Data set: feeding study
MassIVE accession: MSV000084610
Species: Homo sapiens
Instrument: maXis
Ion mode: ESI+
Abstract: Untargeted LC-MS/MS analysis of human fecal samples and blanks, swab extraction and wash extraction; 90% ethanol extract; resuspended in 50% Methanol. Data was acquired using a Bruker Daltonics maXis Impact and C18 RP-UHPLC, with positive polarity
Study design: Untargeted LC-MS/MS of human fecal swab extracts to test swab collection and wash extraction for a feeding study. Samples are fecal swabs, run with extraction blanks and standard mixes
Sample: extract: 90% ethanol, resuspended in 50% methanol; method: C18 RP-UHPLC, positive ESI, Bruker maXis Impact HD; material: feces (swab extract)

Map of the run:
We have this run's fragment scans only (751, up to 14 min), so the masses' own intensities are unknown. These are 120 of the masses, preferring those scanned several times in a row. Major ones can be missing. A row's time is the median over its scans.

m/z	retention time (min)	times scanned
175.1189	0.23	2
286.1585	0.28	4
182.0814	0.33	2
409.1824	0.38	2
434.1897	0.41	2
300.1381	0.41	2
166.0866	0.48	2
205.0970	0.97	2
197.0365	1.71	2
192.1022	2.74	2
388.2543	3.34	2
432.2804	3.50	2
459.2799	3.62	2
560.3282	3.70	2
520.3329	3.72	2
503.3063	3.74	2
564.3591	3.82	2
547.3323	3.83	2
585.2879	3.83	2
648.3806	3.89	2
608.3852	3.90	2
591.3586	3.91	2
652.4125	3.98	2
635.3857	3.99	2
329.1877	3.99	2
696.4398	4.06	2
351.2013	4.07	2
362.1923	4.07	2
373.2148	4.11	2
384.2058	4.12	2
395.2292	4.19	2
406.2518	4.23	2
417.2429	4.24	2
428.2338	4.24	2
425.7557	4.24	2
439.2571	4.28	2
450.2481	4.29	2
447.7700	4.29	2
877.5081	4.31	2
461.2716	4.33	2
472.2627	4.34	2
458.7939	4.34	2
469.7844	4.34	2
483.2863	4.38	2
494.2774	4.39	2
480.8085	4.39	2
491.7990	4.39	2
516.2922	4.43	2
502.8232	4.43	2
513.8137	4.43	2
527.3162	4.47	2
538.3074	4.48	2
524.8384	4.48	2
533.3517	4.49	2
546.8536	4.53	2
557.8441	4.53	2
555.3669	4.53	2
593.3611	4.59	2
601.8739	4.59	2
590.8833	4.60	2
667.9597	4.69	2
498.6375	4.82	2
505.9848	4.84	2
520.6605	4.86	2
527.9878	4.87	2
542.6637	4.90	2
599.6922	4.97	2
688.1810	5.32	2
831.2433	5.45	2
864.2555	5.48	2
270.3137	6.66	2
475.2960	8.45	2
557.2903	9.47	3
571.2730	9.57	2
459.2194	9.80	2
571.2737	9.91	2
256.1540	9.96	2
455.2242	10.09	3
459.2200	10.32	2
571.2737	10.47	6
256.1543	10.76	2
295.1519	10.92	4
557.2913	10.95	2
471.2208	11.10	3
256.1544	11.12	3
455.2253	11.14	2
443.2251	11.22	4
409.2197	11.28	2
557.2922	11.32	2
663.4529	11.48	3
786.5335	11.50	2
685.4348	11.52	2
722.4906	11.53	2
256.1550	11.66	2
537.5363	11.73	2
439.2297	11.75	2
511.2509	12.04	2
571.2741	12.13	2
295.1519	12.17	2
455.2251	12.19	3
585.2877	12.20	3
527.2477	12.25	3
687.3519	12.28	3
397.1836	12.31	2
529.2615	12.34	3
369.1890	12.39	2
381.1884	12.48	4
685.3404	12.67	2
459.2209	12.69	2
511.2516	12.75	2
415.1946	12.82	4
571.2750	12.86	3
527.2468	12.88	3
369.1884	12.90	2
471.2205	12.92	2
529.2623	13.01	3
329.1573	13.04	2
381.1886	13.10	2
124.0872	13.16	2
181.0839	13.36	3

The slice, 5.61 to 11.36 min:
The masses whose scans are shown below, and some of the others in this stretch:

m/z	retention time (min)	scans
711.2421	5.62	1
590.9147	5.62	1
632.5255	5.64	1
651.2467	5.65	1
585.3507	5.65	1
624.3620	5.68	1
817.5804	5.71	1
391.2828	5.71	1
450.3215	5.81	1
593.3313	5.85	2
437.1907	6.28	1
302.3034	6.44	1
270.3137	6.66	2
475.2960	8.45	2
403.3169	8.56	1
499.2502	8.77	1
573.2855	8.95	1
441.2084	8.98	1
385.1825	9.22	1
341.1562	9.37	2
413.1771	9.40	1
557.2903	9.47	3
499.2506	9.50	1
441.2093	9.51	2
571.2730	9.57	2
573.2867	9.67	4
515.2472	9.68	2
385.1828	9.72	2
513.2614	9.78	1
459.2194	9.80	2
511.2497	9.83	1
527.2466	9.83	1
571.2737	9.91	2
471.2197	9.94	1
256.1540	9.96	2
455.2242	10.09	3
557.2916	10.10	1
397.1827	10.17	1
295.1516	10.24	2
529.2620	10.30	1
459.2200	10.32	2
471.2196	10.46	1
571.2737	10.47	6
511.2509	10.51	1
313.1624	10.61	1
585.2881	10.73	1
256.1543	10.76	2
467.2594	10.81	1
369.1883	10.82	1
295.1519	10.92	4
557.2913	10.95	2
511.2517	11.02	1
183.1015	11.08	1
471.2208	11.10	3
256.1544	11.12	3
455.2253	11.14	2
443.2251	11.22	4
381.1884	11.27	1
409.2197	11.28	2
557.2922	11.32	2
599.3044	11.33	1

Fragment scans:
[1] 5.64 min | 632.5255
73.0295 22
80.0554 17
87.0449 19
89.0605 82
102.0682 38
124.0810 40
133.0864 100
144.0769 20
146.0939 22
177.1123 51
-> Small ions: 144.0769 C5H10N3O2+, 133.0864 C6H13O3+.

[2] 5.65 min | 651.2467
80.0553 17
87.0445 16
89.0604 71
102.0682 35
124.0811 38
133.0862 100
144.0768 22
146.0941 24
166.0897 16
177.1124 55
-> Small ions: 144.0768 C5H10N3O2+, 133.0862 C6H13O3+, 87.0445 C4H7O2+.

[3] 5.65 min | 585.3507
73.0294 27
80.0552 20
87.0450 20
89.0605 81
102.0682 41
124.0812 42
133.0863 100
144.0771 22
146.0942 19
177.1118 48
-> Small ions: 144.0771 C5H10N3O2+, 133.0863 C6H13O3+.

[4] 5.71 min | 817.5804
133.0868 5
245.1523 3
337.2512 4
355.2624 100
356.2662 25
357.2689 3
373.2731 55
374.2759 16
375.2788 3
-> Composition C48H81O10+; not identified further.

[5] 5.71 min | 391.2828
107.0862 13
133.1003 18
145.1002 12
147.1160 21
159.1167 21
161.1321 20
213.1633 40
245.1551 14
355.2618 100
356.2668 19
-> Ion C24H39O4+, likely [M+H]+ of C24H38O4; structure open.

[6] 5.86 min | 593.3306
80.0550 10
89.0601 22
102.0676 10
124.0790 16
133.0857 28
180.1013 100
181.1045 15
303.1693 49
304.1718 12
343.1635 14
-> [M+H]+ of C33H44N4O6; best candidate, uncertain: Urobilinogen, CCC1=C(C)C(Cc2[nH]c(Cc3[nH]c(CC4NC(=O)C(C)=C4CC)c(C)c3CCC(=O)O)c(CCC(=O)O)c2C)NC1=O. (p = 0.58).
Chance of each structure for C33H44N4O6 [M+H]+:
Urobilinogen, CCC1=C(C)C(Cc2[nH]c(Cc3[nH]c(CC4NC(=O)C(C)=C4CC)c(C)c3CCC(=O)O)c(CCC(=O)O)c2C)NC1=O, p=0.58
CCC1=C(C)C(Cc2[nH]c(Cc3[nH]c(CC4NC(=O)C(CC)=C4C)c(C)c3CCC(=O)O)c(CCC(=O)O)c2C)NC1=O, p=0.08
other, p=0.34
Assigned peaks:
180.1013: C10H14NO2+

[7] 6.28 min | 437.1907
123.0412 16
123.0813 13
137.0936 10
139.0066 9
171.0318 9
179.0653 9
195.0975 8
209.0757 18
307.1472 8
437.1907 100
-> Not annotated.

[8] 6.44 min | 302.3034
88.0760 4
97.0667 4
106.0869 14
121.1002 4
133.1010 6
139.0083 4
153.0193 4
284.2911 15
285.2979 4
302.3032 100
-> Small ions: 88.0760 C4H10NO+.

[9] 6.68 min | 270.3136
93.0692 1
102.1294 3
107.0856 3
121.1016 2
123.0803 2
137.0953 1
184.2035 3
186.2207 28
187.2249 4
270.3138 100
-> Unknown.

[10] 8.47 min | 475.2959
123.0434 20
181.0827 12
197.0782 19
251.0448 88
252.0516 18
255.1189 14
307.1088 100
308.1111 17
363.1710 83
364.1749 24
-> Ion C28H44O4P+, likely [M+H]+ of C28H43O4P; structure open.

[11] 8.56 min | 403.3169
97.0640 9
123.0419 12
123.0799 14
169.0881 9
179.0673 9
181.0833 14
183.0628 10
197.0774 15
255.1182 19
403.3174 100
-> Unknown.

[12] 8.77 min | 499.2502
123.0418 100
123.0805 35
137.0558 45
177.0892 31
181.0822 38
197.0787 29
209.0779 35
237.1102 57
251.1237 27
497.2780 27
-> Small ions: 123.0805 C8H11O+.

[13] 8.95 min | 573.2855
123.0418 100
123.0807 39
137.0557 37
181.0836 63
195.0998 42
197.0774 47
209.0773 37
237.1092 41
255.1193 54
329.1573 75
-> Small ions: 123.0807 C8H11O+.

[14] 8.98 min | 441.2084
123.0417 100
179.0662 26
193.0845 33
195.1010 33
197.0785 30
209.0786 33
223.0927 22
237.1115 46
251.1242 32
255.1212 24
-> No confident match or formula.

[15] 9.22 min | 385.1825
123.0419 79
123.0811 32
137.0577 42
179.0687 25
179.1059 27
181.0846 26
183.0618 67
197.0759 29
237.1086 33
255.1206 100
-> Small ions: 123.0811 C8H11O+.

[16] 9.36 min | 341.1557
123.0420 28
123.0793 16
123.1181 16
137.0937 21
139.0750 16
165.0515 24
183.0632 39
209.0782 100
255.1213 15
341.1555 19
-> No annotation.

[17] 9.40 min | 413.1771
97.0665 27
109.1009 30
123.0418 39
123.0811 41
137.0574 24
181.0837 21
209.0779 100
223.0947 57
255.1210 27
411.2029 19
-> Best ion formula, uncertain: C18H30NaO9+. A better scan would help confirm this. (p = 0.68).
Assigned peaks:
109.1009: C8H13+
123.0418: C5H8NaO2+
123.0811: C8H11O+
137.0574: C6H10NaO2+
181.0837: C8H14NaO3+
209.0779: C9H14NaO4+
223.0947: C10H16NaO4+
255.1210: C11H20NaO5+

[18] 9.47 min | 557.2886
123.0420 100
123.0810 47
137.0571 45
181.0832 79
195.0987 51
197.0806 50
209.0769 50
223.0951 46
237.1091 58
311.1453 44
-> Small ions: 123.0810 C8H11O+.

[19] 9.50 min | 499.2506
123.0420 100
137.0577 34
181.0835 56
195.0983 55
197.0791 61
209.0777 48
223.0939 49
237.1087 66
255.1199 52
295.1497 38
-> Unknown.

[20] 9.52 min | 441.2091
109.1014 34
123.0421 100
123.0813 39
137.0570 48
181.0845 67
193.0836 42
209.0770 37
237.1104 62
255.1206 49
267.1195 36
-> Ion C20H34NaO9+, likely [M+Na]+ of C20H34O9; structure open. A better scan would help confirm this. (p = 0.81).
Assigned peaks:
109.1014: C8H13+
123.0421: C5H8NaO2+
123.0813: C8H11O+
137.0570: C6H10NaO2+
181.0845: C8H14NaO3+
193.0836: C9H14NaO3+
237.1104: C11H18NaO4+
255.1206: C11H20NaO5+

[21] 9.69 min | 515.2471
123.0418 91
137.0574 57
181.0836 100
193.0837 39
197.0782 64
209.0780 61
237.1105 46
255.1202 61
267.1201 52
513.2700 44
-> Best ion formula, uncertain: C21H35N6O9+. The call may need more than this one scan. (p = 0.62).
Assigned peaks:
181.0836: C6H9N6O+
193.0837: C7H9N6O+
197.0782: C6H9N6O2+
237.1105: C9H13N6O2+
255.1202: C9H15N6O3+
267.1201: C10H15N6O3+

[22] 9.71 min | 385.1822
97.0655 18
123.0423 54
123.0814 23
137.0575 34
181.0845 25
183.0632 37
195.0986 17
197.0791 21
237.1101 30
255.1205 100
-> Not annotated.

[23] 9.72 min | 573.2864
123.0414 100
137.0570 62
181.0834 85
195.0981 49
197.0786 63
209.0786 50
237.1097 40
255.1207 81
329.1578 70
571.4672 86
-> No confident match or formula.

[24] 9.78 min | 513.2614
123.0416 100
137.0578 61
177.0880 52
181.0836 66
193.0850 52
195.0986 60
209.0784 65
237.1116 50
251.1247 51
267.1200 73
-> Unassigned.

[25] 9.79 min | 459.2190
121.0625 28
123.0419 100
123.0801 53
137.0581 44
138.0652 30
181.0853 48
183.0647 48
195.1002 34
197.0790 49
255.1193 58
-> Likely magnesium adduct ion: MgC16H38N3O8Cl+. (p = 0.57)

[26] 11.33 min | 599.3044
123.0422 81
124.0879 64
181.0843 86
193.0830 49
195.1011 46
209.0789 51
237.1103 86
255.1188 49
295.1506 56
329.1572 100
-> Unassigned.

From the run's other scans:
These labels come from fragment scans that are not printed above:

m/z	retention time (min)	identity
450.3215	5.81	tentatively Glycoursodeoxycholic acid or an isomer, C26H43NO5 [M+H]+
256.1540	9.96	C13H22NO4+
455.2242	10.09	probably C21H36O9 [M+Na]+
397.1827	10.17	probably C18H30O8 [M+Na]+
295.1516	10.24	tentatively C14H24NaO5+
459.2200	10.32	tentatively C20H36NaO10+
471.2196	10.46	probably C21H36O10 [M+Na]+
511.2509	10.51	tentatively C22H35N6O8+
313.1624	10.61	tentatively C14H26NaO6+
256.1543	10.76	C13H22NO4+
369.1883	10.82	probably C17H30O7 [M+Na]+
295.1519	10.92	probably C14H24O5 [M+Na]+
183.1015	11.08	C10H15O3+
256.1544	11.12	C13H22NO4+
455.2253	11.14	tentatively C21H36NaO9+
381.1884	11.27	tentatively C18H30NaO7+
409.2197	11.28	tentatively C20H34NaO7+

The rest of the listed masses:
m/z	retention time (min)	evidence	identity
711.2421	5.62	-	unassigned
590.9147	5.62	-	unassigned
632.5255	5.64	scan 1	unassigned
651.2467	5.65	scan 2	unassigned
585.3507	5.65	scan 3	unassigned
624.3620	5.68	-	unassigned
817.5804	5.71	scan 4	probably C48H81O10+
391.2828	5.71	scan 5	probably C24H38O4 [M+H]+
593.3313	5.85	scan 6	tentatively Urobilinogen, C33H44N4O6 [M+H]+
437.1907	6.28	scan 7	unassigned
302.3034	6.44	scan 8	unassigned
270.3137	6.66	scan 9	unassigned
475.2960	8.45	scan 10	probably C28H43O4P [M+H]+
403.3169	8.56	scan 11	unassigned
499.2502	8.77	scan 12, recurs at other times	unassigned (perhaps background, or a peak's tail)
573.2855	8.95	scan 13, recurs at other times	unassigned (perhaps background, or a peak's tail)
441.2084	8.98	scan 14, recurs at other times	unassigned (perhaps background, or a peak's tail)
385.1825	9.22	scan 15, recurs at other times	unassigned (perhaps background, or a peak's tail)
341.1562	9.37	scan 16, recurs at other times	unassigned (perhaps background, or a peak's tail)
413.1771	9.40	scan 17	tentatively C18H30NaO9+
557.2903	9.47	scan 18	unassigned
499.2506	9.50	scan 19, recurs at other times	unassigned (perhaps background, or a peak's tail)
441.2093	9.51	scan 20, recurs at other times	probably C20H34O9 [M+Na]+ (perhaps background, or a peak's tail)
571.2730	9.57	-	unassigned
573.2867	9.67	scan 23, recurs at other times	unassigned (perhaps background, or a peak's tail)
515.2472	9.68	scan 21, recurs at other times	tentatively C21H35N6O9+ (perhaps background, or a peak's tail)
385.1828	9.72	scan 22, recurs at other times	unassigned (perhaps background, or a peak's tail)
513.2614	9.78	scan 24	unassigned
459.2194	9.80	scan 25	probably a magnesium adduct ion
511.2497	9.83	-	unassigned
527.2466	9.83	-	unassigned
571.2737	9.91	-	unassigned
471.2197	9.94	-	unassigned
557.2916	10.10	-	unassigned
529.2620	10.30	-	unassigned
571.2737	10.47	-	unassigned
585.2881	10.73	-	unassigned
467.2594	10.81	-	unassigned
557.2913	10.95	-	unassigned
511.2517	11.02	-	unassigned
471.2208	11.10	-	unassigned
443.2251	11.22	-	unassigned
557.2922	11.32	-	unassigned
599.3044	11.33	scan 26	unassigned